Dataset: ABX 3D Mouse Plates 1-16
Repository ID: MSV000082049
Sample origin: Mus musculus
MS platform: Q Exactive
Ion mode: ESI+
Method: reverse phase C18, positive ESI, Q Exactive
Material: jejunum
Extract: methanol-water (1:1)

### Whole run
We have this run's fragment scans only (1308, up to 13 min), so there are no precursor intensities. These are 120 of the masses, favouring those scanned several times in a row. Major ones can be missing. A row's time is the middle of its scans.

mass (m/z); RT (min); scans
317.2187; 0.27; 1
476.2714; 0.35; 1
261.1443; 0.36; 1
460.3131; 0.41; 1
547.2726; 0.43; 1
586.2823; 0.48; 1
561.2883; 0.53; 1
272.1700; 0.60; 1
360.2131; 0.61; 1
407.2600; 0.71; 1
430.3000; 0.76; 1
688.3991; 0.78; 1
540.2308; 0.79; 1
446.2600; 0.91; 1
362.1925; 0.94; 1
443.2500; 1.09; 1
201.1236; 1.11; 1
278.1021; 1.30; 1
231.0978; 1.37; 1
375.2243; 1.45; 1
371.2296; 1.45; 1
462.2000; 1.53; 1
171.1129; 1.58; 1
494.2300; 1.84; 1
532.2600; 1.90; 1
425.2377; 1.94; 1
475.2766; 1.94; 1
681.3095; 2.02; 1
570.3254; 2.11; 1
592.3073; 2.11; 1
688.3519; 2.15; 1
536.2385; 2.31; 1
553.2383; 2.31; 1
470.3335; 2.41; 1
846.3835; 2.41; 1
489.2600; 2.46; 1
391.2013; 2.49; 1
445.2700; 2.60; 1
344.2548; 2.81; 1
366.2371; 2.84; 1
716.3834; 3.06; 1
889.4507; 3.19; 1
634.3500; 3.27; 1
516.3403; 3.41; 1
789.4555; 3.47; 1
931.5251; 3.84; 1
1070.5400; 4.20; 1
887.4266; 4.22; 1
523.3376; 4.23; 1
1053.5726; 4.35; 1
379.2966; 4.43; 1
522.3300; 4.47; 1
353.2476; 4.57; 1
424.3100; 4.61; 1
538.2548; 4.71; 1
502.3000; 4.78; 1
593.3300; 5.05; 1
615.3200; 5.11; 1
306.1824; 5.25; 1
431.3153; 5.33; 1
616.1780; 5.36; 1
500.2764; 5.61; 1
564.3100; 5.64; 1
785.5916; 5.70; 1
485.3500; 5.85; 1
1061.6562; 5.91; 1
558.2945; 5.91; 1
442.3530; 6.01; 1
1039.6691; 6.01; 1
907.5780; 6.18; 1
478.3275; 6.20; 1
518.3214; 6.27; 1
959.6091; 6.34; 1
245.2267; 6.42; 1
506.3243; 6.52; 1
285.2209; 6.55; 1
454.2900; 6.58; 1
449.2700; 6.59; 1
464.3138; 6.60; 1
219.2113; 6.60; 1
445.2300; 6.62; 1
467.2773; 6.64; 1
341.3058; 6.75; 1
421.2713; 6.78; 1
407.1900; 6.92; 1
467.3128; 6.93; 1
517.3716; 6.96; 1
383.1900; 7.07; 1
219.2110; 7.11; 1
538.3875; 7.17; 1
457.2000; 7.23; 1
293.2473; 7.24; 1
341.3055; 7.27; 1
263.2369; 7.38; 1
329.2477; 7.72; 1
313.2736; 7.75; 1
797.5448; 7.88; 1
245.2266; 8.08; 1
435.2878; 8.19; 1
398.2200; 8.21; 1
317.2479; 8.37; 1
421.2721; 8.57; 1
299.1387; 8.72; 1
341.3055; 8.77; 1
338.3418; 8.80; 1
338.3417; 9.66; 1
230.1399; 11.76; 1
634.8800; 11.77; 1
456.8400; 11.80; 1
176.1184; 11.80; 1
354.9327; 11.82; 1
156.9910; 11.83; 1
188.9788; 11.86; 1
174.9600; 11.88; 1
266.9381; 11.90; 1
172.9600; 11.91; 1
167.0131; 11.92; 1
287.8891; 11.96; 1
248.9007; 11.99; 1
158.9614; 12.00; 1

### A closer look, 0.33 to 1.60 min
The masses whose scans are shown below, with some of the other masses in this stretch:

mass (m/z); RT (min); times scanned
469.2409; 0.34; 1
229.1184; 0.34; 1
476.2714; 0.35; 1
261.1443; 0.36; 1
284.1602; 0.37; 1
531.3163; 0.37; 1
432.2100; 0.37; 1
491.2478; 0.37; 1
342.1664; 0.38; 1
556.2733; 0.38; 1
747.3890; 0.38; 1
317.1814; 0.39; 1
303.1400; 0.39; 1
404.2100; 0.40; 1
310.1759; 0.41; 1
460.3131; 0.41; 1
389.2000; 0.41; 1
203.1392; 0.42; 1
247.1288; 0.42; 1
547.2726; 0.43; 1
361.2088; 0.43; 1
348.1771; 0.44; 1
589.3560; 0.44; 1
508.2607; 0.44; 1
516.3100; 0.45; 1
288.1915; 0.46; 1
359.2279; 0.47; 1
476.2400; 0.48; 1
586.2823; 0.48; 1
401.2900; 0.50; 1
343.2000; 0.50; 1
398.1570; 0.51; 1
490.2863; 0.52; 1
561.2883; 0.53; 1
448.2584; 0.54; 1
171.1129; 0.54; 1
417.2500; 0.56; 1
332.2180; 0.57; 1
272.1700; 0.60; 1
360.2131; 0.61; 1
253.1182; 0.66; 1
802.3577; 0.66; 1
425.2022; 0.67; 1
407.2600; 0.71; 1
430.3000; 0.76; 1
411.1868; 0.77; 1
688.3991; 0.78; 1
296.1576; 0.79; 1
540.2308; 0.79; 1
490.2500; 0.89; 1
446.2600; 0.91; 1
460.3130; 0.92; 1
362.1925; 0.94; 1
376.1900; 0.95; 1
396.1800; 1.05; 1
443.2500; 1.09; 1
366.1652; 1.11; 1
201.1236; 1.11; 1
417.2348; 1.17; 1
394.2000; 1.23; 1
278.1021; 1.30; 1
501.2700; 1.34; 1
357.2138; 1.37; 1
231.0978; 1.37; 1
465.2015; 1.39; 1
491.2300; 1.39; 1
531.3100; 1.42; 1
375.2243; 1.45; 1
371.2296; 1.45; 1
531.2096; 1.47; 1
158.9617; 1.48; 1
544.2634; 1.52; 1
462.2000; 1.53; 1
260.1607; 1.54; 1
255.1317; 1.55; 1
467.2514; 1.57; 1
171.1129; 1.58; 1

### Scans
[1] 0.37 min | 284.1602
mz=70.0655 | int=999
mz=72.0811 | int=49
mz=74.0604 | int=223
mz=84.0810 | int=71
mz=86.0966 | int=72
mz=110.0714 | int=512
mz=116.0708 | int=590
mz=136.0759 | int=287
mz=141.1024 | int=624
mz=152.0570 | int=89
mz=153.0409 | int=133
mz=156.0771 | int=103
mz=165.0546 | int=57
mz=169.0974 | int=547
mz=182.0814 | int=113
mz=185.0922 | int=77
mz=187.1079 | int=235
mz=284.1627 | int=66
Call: [M+H]+ of C13H21N3O4; a weak lead is Pro-Ala-Pro, CC(NC(=O)C1CCCN1)C(=O)N1CCCC1C(=O)O or something close to it. Class: Polypeptides.
Annotated peaks:
- m/z 70.0655 C4H8N+
- m/z 72.0811 C4H10N+
- m/z 74.0604 C3H8NO+
- m/z 84.0810 C5H10N+
- m/z 86.0966 C5H12N+
- m/z 110.0714 C5H8N3+
- m/z 116.0708 C5H10NO2+
- m/z 136.0759 C8H10NO+
- m/z 141.1024 C7H13N2O+
- m/z 156.0771 C6H10N3O2+
- m/z 165.0546 C9H9O3+
- m/z 169.0974 C8H13N2O2+
- m/z 182.0814 C9H12NO3+
- m/z 185.0922 C8H13N2O3+
- m/z 187.1079 C8H15N2O3+
- m/z 284.1627 precursor

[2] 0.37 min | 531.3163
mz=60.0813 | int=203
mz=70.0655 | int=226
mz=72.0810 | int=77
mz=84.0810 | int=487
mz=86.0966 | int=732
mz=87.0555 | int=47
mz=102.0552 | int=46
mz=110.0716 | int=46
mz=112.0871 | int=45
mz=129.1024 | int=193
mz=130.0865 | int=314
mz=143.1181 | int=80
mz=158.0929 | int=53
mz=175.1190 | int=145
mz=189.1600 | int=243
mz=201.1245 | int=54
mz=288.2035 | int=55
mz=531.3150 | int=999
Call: Ion formula probably C23H43N6O8+. The call may need more than this one scan.
Annotated peaks:
- m/z 60.0813 C3H10N+
- m/z 70.0655 C4H8N+
- m/z 72.0810 C4H10N+
- m/z 84.0810 C5H10N+
- m/z 86.0966 C5H12N+
- m/z 87.0555 C3H7N2O+
- m/z 102.0552 C4H8NO2+
- m/z 110.0716 C5H8N3+
- m/z 112.0871 C5H10N3+
- m/z 130.0865 C6H12NO2+
- m/z 143.1181 C7H15N2O+
- m/z 158.0929 C6H12N3O2+
- m/z 175.1190 C6H15N4O2+
- m/z 189.1600 C9H21N2O2+
- m/z 201.1245 C9H17N2O3+
- m/z 288.2035 C12H26N5O3+
- m/z 531.3150 precursor

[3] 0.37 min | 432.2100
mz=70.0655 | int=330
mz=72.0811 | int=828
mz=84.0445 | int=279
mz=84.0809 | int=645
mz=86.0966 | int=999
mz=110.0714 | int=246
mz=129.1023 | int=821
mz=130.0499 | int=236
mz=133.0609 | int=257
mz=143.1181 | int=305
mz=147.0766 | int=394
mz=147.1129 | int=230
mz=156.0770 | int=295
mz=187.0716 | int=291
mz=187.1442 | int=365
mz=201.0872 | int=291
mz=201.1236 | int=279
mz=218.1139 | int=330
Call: C17H30N5O8+; most likely C17H29N5O8 as [M+H]+. No structure assigned. A better scan would help confirm this.
Annotated peaks:
- m/z 70.0655 C4H8N+
- m/z 72.0811 C4H10N+
- m/z 84.0445 C4H6NO+
- m/z 84.0809 C5H10N+
- m/z 86.0966 C5H12N+
- m/z 110.0714 C5H8N3+
- m/z 130.0499 C5H8NO3+
- m/z 133.0609 C4H9N2O3+
- m/z 143.1181 C7H15N2O+
- m/z 147.0766 C5H11N2O3+
- m/z 147.1129 C6H15N2O2+
- m/z 156.0770 C6H10N3O2+
- m/z 187.0716 C7H11N2O4+
- m/z 187.1442 C9H19N2O2+
- m/z 201.0872 C8H13N2O4+
- m/z 201.1236 C9H17N2O3+
- m/z 218.1139 C8H16N3O4+
Ranked candidates for C17H29N5O8 [M+H]+:
- CC(NC(=O)C(CCC(N)=O)NC(=O)C(N)CC(=O)O)C(=O)NC(C(=O)O)C(C)C (in silico) 0.12
- other 0.88

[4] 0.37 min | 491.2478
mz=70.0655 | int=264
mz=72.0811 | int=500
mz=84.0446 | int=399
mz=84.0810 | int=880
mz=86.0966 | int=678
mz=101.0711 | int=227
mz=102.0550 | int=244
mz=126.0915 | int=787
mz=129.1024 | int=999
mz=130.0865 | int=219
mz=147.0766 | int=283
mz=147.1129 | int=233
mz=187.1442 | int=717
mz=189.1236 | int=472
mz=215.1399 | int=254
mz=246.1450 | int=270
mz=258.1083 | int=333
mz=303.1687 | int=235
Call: Small ions: 147.1129 C6H15N2O2+, 147.0766 C5H11N2O3+, 130.0865 C6H12NO2+, 126.0915 C7H12NO+, 102.0550 C4H8NO2+, 101.0711 C4H9N2O+, 86.0966 C5H12N+, 84.0810 C5H10N+, 84.0446 C4H6NO+, 72.0811 C4H10N+, 70.0655 C4H8N+. Possible markers: 86.0966 (leucine or isoleucine immonium), 84.0810 (lysine or pipecolate immonium), 84.0446 (glutamate or glutamine fragment). Ranked ion formulas (unconfirmed): C22H36N4NaO7+ 0.10.

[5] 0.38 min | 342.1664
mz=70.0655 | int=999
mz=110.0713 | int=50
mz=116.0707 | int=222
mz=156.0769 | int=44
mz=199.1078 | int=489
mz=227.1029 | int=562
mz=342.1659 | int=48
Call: [M+H]+ of C15H23N3O6; probably Pro-Glu-Pro, O=C(O)CCC(NC(=O)C1CCCN1)C(=O)N1CCCC1C(=O)O or a near isomer.
Annotated peaks:
- m/z 70.0655 C4H8N+
- m/z 110.0713 C5H8N3+
- m/z 116.0707 C5H10NO2+
- m/z 156.0769 C6H10N3O2+
- m/z 199.1078 C9H15N2O3+
- m/z 227.1029 C10H15N2O4+
- m/z 342.1659 precursor

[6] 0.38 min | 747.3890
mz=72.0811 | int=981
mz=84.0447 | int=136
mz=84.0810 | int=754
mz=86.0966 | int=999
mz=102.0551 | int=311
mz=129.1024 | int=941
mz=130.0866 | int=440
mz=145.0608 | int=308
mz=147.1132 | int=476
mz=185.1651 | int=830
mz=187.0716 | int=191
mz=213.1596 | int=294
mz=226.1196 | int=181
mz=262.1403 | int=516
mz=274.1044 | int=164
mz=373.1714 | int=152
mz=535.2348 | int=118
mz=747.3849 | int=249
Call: [M+H]+ of C31H54N8O13; a weak lead is CC(C)CC(NC(=O)C(N)C(C)C)C(=O)NC(CO)C(=O)NCC(=O)NC(CCC(=O)O)C(=O)NC(CC(=O)O)C(=O)NC(CCCCN)C(=O)O or something close to it.
Annotated peaks:
- m/z 72.0811 C4H10N+
- m/z 84.0447 C4H6NO+
- m/z 84.0810 C5H10N+
- m/z 86.0966 C5H12N+
- m/z 102.0551 C4H8NO2+
- m/z 130.0866 C6H12NO2+
- m/z 145.0608 C5H9N2O3+
- m/z 147.1132 C6H15N2O2+
- m/z 185.1651 C10H21N2O+
- m/z 187.0716 C7H11N2O4+
- m/z 213.1596 C11H21N2O2+
- m/z 226.1196 C10H16N3O3+
- m/z 262.1403 C10H20N3O5+
- m/z 535.2348 C20H35N6O11+
- m/z 747.3849 precursor
Ranked candidates for C31H54N8O13 [M+H]+:
- CC(C)CC(NC(=O)C(N)C(C)C)C(=O)NC(CO)C(=O)NCC(=O)NC(CCC(=O)O)C(=O)NC(CC(=O)O)C(=O)NC(CCCCN)C(=O)O 0.33
- other 0.67

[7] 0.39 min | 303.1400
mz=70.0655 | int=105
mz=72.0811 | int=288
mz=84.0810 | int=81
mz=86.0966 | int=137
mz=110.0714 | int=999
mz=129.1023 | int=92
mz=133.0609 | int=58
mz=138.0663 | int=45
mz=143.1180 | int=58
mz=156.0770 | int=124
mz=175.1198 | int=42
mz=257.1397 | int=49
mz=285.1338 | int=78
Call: Small ions: 156.0770 C6H10N3O2+, 110.0714 C5H8N3+, 86.0966 C5H12N+, 84.0810 C5H10N+, 72.0811 C4H10N+, 70.0655 C4H8N+. Possible markers: 110.0714 (histidine immonium).

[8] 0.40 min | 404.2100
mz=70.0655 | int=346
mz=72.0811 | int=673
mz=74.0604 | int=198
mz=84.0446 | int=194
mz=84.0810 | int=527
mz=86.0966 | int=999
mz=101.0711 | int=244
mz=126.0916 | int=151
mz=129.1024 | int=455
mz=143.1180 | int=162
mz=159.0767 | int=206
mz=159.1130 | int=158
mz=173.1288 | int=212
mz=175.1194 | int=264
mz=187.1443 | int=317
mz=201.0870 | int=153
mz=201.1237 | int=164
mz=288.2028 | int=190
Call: Small ions: 173.1288 C8H17N2O2+, 159.1130 C7H15N2O2+, 159.0767 C6H11N2O3+, 143.1180 C7H15N2O+, 126.0916 C7H12NO+, 101.0711 C4H9N2O+, 86.0966 C5H12N+, 84.0810 C5H10N+, 84.0446 C4H6NO+, 74.0604 C3H8NO+, 72.0811 C4H10N+, 70.0655 C4H8N+. Possible markers: 86.0966 (leucine or isoleucine immonium), 84.0810 (lysine or pipecolate immonium), 84.0446 (glutamate or glutamine fragment).

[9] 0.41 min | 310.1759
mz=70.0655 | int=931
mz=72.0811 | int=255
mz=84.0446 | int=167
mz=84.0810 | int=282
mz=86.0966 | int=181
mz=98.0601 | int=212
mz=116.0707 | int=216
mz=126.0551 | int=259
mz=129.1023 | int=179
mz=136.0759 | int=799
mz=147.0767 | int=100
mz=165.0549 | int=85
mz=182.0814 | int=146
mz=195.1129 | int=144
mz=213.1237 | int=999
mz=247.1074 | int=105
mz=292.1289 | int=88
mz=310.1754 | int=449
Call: [M+H]+ of C15H23N3O4; probably Pro-Pro-Pro, O=C(O)C1CCCN1C(=O)C1CCCN1C(=O)C1CCCN1 or a near isomer.
Annotated peaks:
- m/z 70.0655 C4H8N+
- m/z 72.0811 C4H10N+
- m/z 84.0446 C4H6NO+
- m/z 84.0810 C5H10N+
- m/z 86.0966 C5H12N+
- m/z 98.0601 C5H8NO+
- m/z 116.0707 C5H10NO2+
- m/z 126.0551 C6H8NO2+
- m/z 136.0759 C8H10NO+
- m/z 147.0767 C5H11N2O3+
- m/z 165.0549 C9H9O3+
- m/z 182.0814 C9H12NO3+
- m/z 195.1129 C10H15N2O2+
- m/z 213.1237 C10H17N2O3+
- m/z 247.1074 C13H15N2O3+
- m/z 310.1754 precursor

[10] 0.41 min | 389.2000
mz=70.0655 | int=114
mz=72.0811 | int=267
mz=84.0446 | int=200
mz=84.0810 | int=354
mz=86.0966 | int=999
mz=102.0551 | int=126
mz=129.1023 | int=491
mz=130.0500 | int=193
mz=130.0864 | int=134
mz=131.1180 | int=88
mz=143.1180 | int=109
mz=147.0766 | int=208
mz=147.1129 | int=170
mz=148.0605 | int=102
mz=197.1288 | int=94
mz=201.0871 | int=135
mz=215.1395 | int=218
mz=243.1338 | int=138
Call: Small ions: 148.0605 C5H10NO4+, 147.1129 C6H15N2O2+, 147.0766 C5H11N2O3+, 143.1180 C7H15N2O+, 131.1180 C6H15N2O+, 130.0864 C6H12NO2+, 130.0500 C5H8NO3+, 102.0551 C4H8NO2+, 86.0966 C5H12N+, 84.0810 C5H10N+, 84.0446 C4H6NO+, 72.0811 C4H10N+, 70.0655 C4H8N+. Possible markers: 86.0966 (leucine or isoleucine immonium), 84.0810 (lysine or pipecolate immonium), 84.0446 (glutamate or glutamine fragment).

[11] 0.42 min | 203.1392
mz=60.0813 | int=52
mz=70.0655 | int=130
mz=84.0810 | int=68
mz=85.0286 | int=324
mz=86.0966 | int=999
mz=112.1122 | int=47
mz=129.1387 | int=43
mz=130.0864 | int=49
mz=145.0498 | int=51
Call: C9H19N2O3+; most likely C9H18N2O3 as [M+H]+. No structure assigned. Class: Carboxylic acids and derivatives.
Annotated peaks:
- m/z 60.0813 C3H10N+
- m/z 70.0655 C4H8N+
- m/z 84.0810 C5H10N+
- m/z 85.0286 C4H5O2+
- m/z 86.0966 C5H12N+
- m/z 112.1122 C7H14N+
- m/z 129.1387 C7H17N2+
- m/z 130.0864 C6H12NO2+

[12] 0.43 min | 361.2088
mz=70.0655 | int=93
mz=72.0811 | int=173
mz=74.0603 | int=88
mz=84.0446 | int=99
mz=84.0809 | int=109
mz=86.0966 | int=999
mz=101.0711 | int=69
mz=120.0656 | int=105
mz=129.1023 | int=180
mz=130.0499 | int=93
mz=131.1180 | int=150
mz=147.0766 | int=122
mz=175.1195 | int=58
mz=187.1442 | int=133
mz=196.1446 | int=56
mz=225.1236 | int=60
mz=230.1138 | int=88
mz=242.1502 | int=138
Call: [M+H]+ of C15H28N4O6; a weak lead is Leu-Gln-Thr, CC(C)CC(N)C(=O)NC(CCC(N)=O)C(=O)NC(C(=O)O)C(C)O or something close to it.
Annotated peaks:
- m/z 70.0655 C4H8N+
- m/z 72.0811 C4H10N+
- m/z 74.0603 C3H8NO+
- m/z 84.0446 C4H6NO+
- m/z 84.0809 C5H10N+
- m/z 86.0966 C5H12N+
- m/z 101.0711 C4H9N2O+
- m/z 120.0656 C4H10NO3+
- m/z 130.0499 C5H8NO3+
- m/z 131.1180 C6H15N2O+
- m/z 147.0766 C5H11N2O3+
- m/z 175.1195 C6H15N4O2+
- m/z 187.1442 C9H19N2O2+
- m/z 196.1446 C10H18N3O+
- m/z 225.1236 C11H17N2O3+
- m/z 230.1138 C9H16N3O4+
- m/z 242.1502 C11H20N3O3+
Ranked candidates for C15H28N4O6 [M+H]+:
- Leu-Gln-Thr, CC(C)CC(N)C(=O)NC(CCC(N)=O)C(=O)NC(C(=O)O)C(C)O 0.33
- Leu-Thr-Gln, CC(C)CC(N)C(=O)NC(C(=O)NC(CCC(N)=O)C(=O)O)C(C)O 0.05
- Ile-Gln-Thr, CCC(C)C(N)C(=O)NC(CCC(N)=O)C(=O)NC(C(=O)O)C(C)O 0.05
- other 0.57

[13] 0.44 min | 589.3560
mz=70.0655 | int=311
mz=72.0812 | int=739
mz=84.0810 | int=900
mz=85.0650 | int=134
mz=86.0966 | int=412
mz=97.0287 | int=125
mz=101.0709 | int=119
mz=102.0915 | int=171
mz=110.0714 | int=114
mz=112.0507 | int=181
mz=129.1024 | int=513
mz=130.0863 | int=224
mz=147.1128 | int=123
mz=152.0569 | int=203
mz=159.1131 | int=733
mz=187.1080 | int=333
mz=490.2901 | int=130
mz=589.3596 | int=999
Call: Ion formula probably C26H49N6O9+. This ion alone may not settle the call.
Annotated peaks:
- m/z 70.0655 C4H8N+
- m/z 72.0812 C4H10N+
- m/z 84.0810 C5H10N+
- m/z 85.0650 C5H9O+
- m/z 86.0966 C5H12N+
- m/z 97.0287 C5H5O2+
- m/z 101.0709 C4H9N2O+
- m/z 102.0915 C5H12NO+
- m/z 110.0714 C5H8N3+
- m/z 112.0507 C4H6N3O+
- m/z 130.0863 C6H12NO2+
- m/z 147.1128 C6H15N2O2+
- m/z 152.0569 C5H6N5O+
- m/z 159.1131 C7H15N2O2+
- m/z 187.1080 C8H15N2O3+
- m/z 589.3596 precursor

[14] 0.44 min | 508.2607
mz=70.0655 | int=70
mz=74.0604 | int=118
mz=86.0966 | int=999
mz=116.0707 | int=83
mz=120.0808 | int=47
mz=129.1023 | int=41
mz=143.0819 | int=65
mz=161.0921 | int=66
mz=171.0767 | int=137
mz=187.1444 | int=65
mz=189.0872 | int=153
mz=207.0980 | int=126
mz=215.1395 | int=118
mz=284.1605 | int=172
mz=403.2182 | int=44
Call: C20H38N5O10+; most likely C20H37N5O10 as [M+H]+. No structure assigned.
Annotated peaks:
- m/z 70.0655 C4H8N+
- m/z 74.0604 C3H8NO+
- m/z 86.0966 C5H12N+
- m/z 116.0707 C5H10NO2+
- m/z 120.0808 C8H10N+
- m/z 143.0819 C6H11N2O2+
- m/z 161.0921 C6H13N2O3+
- m/z 171.0767 C7H11N2O3+
- m/z 187.1444 C9H19N2O2+
- m/z 189.0872 C7H13N2O4+
- m/z 207.0980 C7H15N2O5+
- m/z 215.1395 C10H19N2O3+
- m/z 284.1605 C13H22N3O4+
- m/z 403.2182 C17H31N4O7+

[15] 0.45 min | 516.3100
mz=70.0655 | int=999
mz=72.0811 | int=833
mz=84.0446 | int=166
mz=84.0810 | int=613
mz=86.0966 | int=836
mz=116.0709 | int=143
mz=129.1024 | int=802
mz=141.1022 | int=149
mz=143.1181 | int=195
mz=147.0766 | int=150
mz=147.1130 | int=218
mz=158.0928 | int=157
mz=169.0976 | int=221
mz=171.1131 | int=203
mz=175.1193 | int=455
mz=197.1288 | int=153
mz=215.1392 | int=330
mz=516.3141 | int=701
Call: Small ions: 171.1131 C8H15N2O2+, 169.0976 C8H13N2O2+, 158.0928 C6H12N3O2+, 147.1130 C6H15N2O2+, 147.0766 C5H11N2O3+, 143.1181 C7H15N2O+, 141.1022 C7H13N2O+, 116.0709 C5H10NO2+, 86.0966 C5H12N+, 84.0810 C5H10N+, 84.0446 C4H6NO+, 72.0811 C4H10N+, 70.0655 C4H8N+. Possible markers: 86.0966 (leucine or isoleucine immonium), 84.0810 (lysine or pipecolate immonium), 84.0446 (glutamate or glutamine fragment). Ranked ion formulas (unconfirmed): C25H46N3O6S+ 0.26.

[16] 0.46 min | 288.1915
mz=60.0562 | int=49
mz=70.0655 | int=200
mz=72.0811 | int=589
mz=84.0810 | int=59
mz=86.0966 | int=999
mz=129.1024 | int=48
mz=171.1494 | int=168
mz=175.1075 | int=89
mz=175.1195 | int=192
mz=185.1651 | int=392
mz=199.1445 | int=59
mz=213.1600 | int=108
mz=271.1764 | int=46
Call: [M+H]+ of C13H25N3O4; a weak lead is Ile-Val-Gly, CCC(C)C(N)C(=O)NC(C(=O)NCC(=O)O)C(C)C or something close to it.
Annotated peaks:
- m/z 70.0655 C4H8N+
- m/z 72.0811 C4H10N+
- m/z 84.0810 C5H10N+
- m/z 86.0966 C5H12N+
- m/z 171.1494 C9H19N2O+
- m/z 175.1075 C7H15N2O3+
- m/z 185.1651 C10H21N2O+
- m/z 199.1445 C10H19N2O2+
- m/z 213.1600 C11H21N2O2+
Ranked candidates for C13H25N3O4 [M+H]+:
- Ile-Val-Gly, CCC(C)C(N)C(=O)NC(C(=O)NCC(=O)O)C(C)C 0.43
- Val-Ile-Gly, CCC(C)C(NC(=O)C(N)C(C)C)C(=O)NCC(=O)O 0.04
- other 0.53

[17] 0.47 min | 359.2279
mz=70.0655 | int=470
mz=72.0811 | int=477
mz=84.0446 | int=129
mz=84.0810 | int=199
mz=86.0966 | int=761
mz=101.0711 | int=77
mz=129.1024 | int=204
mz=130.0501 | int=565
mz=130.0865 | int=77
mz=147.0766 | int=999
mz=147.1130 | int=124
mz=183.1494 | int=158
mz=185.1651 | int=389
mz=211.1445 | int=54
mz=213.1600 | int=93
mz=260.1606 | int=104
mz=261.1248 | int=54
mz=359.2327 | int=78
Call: [M+H]+ of C16H30N4O5; a weak lead is Leu-Val-Gln, CC(C)CC(N)C(=O)NC(C(=O)NC(CCC(N)=O)C(=O)O)C(C)C or something close to it. Class: Polypeptides.
Annotated peaks:
- m/z 70.0655 C4H8N+
- m/z 72.0811 C4H10N+
- m/z 84.0446 C4H6NO+
- m/z 84.0810 C5H10N+
- m/z 86.0966 C5H12N+
- m/z 101.0711 C4H9N2O+
- m/z 130.0501 C5H8NO3+
- m/z 130.0865 C6H12NO2+
- m/z 147.0766 C5H11N2O3+
- m/z 147.1130 C6H15N2O2+
- m/z 183.1494 C10H19N2O+
- m/z 185.1651 C10H21N2O+
- m/z 211.1445 C11H19N2O2+
- m/z 213.1600 C11H21N2O2+
- m/z 260.1606 C11H22N3O4+
- m/z 359.2327 precursor

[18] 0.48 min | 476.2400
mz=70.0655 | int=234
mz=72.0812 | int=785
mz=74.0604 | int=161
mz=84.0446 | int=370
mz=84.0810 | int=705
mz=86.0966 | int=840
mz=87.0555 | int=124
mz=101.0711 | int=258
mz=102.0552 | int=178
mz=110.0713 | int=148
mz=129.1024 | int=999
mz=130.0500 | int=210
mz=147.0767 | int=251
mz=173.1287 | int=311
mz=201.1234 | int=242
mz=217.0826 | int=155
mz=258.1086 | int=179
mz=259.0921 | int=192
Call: Small ions: 173.1287 C8H17N2O2+, 147.0767 C5H11N2O3+, 130.0500 C5H8NO3+, 110.0713 C5H8N3+, 102.0552 C4H8NO2+, 101.0711 C4H9N2O+, 87.0555 C3H7N2O+, 86.0966 C5H12N+, 84.0810 C5H10N+, 84.0446 C4H6NO+, 74.0604 C3H8NO+, 72.0812 C4H10N+, 70.0655 C4H8N+. Possible markers: 86.0966 (leucine or isoleucine immonium), 84.0810 (lysine or pipecolate immonium), 84.0446 (glutamate or glutamine fragment). Ranked ion formulas (unconfirmed): C24H34N3O7+ 0.11.

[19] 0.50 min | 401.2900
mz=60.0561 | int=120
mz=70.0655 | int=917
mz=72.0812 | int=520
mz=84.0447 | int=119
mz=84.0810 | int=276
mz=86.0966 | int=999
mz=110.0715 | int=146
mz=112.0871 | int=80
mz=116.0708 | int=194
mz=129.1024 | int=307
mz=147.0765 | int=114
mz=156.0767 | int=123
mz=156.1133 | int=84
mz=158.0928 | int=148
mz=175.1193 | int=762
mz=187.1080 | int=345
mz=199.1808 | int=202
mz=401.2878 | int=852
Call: Small ions: 158.0928 C6H12N3O2+, 156.1133 C7H14N3O+, 156.0767 C6H10N3O2+, 147.0765 C5H11N2O3+, 116.0708 C5H10NO2+, 112.0871 C5H10N3+, 110.0715 C5H8N3+, 86.0966 C5H12N+, 84.0810 C5H10N+, 84.0447 C4H6NO+, 72.0812 C4H10N+, 70.0655 C4H8N+. Possible markers: 86.0966 (leucine or isoleucine immonium), 84.0810 (lysine or pipecolate immonium), 70.0655 (proline immonium). Ranked ion formulas (unconfirmed): C23H37N4O2+ 0.37.

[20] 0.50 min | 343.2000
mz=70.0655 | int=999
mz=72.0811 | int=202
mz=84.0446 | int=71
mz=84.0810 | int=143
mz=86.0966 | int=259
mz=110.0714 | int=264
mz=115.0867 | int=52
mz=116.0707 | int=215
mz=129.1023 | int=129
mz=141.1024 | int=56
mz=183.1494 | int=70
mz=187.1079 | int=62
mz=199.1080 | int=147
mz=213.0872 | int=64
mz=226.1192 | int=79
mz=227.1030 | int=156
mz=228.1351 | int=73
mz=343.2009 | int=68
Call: Small ions: 141.1024 C7H13N2O+, 116.0707 C5H10NO2+, 115.0867 C5H11N2O+, 110.0714 C5H8N3+, 86.0966 C5H12N+, 84.0810 C5H10N+, 84.0446 C4H6NO+, 72.0811 C4H10N+, 70.0655 C4H8N+. Possible markers: 110.0714 (histidine immonium), 86.0966 (leucine or isoleucine immonium), 70.0655 (proline immonium).

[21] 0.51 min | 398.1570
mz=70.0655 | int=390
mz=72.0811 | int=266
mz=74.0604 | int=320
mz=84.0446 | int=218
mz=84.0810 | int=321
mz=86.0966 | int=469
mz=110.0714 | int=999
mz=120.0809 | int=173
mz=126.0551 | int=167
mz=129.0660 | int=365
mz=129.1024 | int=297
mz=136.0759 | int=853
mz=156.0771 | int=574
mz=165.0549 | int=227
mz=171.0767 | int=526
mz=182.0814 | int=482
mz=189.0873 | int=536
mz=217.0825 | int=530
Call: [M+H]+ of C17H23N3O8; a weak lead is Thr-Asp-Tyr, CC(O)C(N)C(=O)NC(CC(=O)O)C(=O)NC(Cc1ccc(O)cc1)C(=O)O or something close to it. Class: Polypeptides.
Annotated peaks:
- m/z 70.0655 C4H8N+
- m/z 72.0811 C4H10N+
- m/z 74.0604 C3H8NO+
- m/z 84.0446 C4H6NO+
- m/z 84.0810 C5H10N+
- m/z 86.0966 C5H12N+
- m/z 110.0714 C5H8N3+
- m/z 120.0809 C8H10N+
- m/z 126.0551 C6H8NO2+
- m/z 129.0660 C5H9N2O2+
- m/z 136.0759 C8H10NO+
- m/z 156.0771 C6H10N3O2+
- m/z 165.0549 C9H9O3+
- m/z 171.0767 C7H11N2O3+
- m/z 182.0814 C9H12NO3+
- m/z 189.0873 C7H13N2O4+
- m/z 217.0825 C8H13N2O5+

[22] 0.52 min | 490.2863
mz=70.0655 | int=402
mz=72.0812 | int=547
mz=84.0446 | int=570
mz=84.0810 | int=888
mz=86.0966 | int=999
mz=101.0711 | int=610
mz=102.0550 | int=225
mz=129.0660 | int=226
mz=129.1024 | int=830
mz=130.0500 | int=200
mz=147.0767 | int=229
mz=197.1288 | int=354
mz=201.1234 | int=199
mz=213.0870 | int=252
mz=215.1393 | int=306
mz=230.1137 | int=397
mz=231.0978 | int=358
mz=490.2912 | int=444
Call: Ion formula probably C21H40N5O8+. A better scan would help confirm this.
Annotated peaks:
- m/z 70.0655 C4H8N+
- m/z 72.0812 C4H10N+
- m/z 84.0446 C4H6NO+
- m/z 84.0810 C5H10N+
- m/z 86.0966 C5H12N+
- m/z 101.0711 C4H9N2O+
- m/z 102.0550 C4H8NO2+
- m/z 129.0660 C5H9N2O2+
- m/z 130.0500 C5H8NO3+
- m/z 147.0767 C5H11N2O3+
- m/z 197.1288 C10H17N2O2+
- m/z 201.1234 C9H17N2O3+
- m/z 213.0870 C9H13N2O4+
- m/z 215.1393 C10H19N2O3+
- m/z 230.1137 C9H16N3O4+
- m/z 231.0978 C9H15N2O5+
- m/z 490.2912 precursor

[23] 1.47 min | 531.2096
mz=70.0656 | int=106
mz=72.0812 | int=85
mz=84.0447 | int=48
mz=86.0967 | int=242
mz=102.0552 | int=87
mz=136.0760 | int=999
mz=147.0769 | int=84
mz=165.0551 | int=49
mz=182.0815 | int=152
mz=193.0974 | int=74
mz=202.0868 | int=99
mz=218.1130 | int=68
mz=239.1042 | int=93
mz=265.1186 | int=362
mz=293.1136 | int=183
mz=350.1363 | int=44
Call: C25H31N4O9+; most likely C25H30N4O9 as [M+H]+. No structure assigned.
Annotated peaks:
- m/z 70.0656 C4H8N+
- m/z 72.0812 C4H10N+
- m/z 84.0447 C4H6NO+
- m/z 86.0967 C5H12N+
- m/z 102.0552 C4H8NO2+
- m/z 136.0760 C8H10NO+
- m/z 147.0769 C5H11N2O3+
- m/z 165.0551 C9H9O3+
- m/z 182.0815 C9H12NO3+
- m/z 193.0974 C10H13N2O2+
- m/z 202.0868 C12H12NO2+
- m/z 218.1130 C8H16N3O4+
- m/z 265.1186 C13H17N2O4+
- m/z 293.1136 C14H17N2O5+
Ranked candidates for C25H30N4O9 [M+H]+:
- NC(Cc1ccc(O)cc1)C(=O)NC(CCC(=O)O)C(=O)NCC(=O)NC(Cc1ccc(O)cc1)C(=O)O (in silico) 0.21
- other 0.79

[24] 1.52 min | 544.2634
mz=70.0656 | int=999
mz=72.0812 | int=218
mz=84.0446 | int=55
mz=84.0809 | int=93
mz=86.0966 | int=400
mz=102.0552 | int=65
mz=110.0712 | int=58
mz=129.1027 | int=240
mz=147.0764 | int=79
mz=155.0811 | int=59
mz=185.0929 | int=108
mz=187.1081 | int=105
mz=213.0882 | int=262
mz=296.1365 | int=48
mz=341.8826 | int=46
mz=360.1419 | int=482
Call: C23H38N5O10+; most likely C23H37N5O10 as [M+H]+. No structure assigned.
Annotated peaks:
- m/z 70.0656 C4H8N+
- m/z 72.0812 C4H10N+
- m/z 84.0446 C4H6NO+
- m/z 84.0809 C5H10N+
- m/z 86.0966 C5H12N+
- m/z 102.0552 C4H8NO2+
- m/z 110.0712 C5H8N3+
- m/z 147.0764 C5H11N2O3+
- m/z 155.0811 C7H11N2O2+
- m/z 185.0929 C8H13N2O3+
- m/z 187.1081 C8H15N2O3+
- m/z 213.0882 C9H13N2O4+
- m/z 296.1365 C12H18N5O4+

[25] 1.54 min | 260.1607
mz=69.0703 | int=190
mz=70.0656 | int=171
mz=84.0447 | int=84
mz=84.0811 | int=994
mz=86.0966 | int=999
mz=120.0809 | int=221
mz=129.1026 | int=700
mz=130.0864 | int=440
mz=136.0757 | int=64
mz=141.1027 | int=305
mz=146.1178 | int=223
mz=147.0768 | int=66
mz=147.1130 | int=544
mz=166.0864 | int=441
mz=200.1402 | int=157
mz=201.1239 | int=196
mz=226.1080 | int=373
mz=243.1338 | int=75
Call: C11H22N3O4+; most likely C11H21N3O4 as [M+H]+. No structure assigned.
Annotated peaks:
- m/z 69.0703 C5H9+
- m/z 70.0656 C4H8N+
- m/z 84.0447 C4H6NO+
- m/z 84.0811 C5H10N+
- m/z 86.0966 C5H12N+
- m/z 120.0809 C8H10N+
- m/z 130.0864 C6H12NO2+
- m/z 136.0757 C8H10NO+
- m/z 141.1027 C7H13N2O+
- m/z 146.1178 C7H16NO2+
- m/z 147.0768 C5H11N2O3+
- m/z 147.1130 C6H15N2O2+
- m/z 166.0864 C9H12NO2+
- m/z 200.1402 C9H18N3O2+
- m/z 201.1239 C9H17N2O3+
- m/z 243.1338 C11H19N2O4+

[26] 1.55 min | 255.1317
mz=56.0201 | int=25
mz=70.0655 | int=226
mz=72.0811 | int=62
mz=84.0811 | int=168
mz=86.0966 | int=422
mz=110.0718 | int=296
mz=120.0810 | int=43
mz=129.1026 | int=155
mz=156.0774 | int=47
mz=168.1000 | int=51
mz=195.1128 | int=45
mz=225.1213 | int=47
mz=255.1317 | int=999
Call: C10H20N2NaO4+; most likely C10H20N2O4 as [M+Na]+. No structure assigned. This ion alone may not settle the call.
Annotated peaks:
- m/z 70.0655 C4H8N+
- m/z 72.0811 C4H10N+
- m/z 84.0811 C5H10N+
- m/z 86.0966 C5H12N+
- m/z 120.0810 C8H10N+
- m/z 168.1000 C7H15NNaO2+
- m/z 195.1128 C10H15N2O2+
- m/z 225.1213 C9H18N2NaO3+
- m/z 255.1317 precursor

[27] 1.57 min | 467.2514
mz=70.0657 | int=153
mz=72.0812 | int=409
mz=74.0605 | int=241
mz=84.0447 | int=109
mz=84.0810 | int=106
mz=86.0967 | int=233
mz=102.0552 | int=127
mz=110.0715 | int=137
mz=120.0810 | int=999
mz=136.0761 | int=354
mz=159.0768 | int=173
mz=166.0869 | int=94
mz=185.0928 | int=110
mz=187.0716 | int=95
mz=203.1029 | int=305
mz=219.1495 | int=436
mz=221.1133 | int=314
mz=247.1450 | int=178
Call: C22H35N4O7+; most likely C22H34N4O7 as [M+H]+. No structure assigned.
Annotated peaks:
- m/z 70.0657 C4H8N+
- m/z 72.0812 C4H10N+
- m/z 74.0605 C3H8NO+
- m/z 84.0447 C4H6NO+
- m/z 84.0810 C5H10N+
- m/z 86.0967 C5H12N+
- m/z 102.0552 C4H8NO2+
- m/z 110.0715 C5H8N3+
- m/z 120.0810 C8H10N+
- m/z 136.0761 C8H10NO+
- m/z 159.0768 C6H11N2O3+
- m/z 166.0869 C9H12NO2+
- m/z 185.0928 C8H13N2O3+
- m/z 187.0716 C7H11N2O4+
- m/z 203.1029 C8H15N2O4+
- m/z 219.1495 C13H19N2O+
- m/z 221.1133 C8H17N2O5+
- m/z 247.1450 C14H19N2O2+
Ranked candidates for C22H34N4O7 [M+H]+:
- CC(C)C(NC(=O)C(N)Cc1ccccc1)C(=O)NC(C(=O)NC(C(=O)O)C(C)O)C(C)O (in silico) 0.11
- CC(C)C(N)C(=O)NC(Cc1ccccc1)C(=O)NC(C(=O)NC(C(=O)O)C(C)O)C(C)O (in silico) 0.06
- other 0.83

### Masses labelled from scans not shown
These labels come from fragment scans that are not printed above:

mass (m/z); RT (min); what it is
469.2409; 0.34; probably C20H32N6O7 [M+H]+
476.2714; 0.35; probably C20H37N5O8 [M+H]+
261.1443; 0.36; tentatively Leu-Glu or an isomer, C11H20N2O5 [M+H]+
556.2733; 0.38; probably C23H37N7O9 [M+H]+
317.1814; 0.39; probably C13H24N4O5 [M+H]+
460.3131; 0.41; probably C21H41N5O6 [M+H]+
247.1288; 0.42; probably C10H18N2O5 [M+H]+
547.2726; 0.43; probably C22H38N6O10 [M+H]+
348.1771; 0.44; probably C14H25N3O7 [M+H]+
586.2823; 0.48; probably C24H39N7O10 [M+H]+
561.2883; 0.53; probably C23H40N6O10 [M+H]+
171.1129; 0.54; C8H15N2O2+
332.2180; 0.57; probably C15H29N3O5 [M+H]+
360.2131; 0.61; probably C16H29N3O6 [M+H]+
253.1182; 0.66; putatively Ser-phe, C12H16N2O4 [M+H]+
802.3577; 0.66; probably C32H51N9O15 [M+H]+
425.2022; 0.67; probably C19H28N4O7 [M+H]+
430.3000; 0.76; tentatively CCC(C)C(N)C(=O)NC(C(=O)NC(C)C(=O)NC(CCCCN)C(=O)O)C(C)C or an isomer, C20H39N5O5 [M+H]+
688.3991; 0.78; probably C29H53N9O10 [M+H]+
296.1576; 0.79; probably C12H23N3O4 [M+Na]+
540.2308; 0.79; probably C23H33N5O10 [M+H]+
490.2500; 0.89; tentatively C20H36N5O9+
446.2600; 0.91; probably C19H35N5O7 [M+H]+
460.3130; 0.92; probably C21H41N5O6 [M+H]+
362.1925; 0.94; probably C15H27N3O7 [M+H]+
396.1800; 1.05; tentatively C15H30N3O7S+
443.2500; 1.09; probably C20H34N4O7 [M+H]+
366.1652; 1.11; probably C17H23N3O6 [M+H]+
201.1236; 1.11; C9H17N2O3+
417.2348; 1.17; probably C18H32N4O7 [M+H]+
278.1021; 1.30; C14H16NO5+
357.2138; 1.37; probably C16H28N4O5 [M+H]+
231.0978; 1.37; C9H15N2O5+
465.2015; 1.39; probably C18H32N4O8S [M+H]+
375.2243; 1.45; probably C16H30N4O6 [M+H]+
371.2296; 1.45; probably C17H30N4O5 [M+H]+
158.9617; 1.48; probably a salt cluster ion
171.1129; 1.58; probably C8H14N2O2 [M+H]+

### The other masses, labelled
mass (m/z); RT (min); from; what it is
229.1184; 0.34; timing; probably [M+H-H2O]+ of the molecule that gives 247.1288 (C10H18N2O5)
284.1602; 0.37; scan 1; tentatively Pro-Ala-Pro or an isomer, C13H21N3O4 [M+H]+
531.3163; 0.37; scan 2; tentatively C23H43N6O8+
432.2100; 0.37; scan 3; probably C17H29N5O8 [M+H]+
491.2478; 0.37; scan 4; unassigned
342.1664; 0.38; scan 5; likely Pro-Glu-Pro or an isomer, C15H23N3O6 [M+H]+
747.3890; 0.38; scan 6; tentatively CC(C)CC(NC(=O)C(N)C(C)C)C(=O)NC(CO)C(=O)NCC(=O)NC(CCC(=O)O)C(=O)NC(CC(=O)O)C(=O)NC(CCCCN)C(=O)O or an isomer, C31H54N8O13 [M+H]+
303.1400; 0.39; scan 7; unassigned
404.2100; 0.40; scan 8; unassigned
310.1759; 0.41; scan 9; likely Pro-Pro-Pro or an isomer, C15H23N3O4 [M+H]+
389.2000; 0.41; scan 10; unassigned
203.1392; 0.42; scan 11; probably C9H18N2O3 [M+H]+
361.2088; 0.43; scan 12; tentatively Leu-Gln-Thr or an isomer, C15H28N4O6 [M+H]+
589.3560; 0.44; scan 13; tentatively C26H49N6O9+
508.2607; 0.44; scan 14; probably C20H37N5O10 [M+H]+
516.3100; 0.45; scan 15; unassigned
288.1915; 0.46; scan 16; tentatively Ile-Val-Gly or an isomer, C13H25N3O4 [M+H]+
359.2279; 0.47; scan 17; tentatively Leu-Val-Gln or an isomer, C16H30N4O5 [M+H]+
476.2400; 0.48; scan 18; unassigned
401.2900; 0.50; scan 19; unassigned
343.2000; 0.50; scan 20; unassigned
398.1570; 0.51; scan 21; tentatively Thr-Asp-Tyr or an isomer, C17H23N3O8 [M+H]+
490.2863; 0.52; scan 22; tentatively C21H40N5O8+
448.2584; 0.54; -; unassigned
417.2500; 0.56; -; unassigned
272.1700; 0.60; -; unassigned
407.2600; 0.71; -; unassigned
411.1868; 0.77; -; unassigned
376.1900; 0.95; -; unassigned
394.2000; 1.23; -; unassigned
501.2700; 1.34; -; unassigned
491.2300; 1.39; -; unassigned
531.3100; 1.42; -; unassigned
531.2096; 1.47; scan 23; probably C25H30N4O9 [M+H]+
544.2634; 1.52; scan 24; probably C23H37N5O10 [M+H]+
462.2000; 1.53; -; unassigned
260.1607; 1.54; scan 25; probably C11H21N3O4 [M+H]+
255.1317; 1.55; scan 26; probably C10H20N2O4 [M+Na]+
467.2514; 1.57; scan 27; probably C22H34N4O7 [M+H]+

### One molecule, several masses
- At 0.42 min, 2 masses probably come from one molecule, C10H18N2O5: 247.1288 [M+H]+ and 229.1184 [M+H-H2O]+.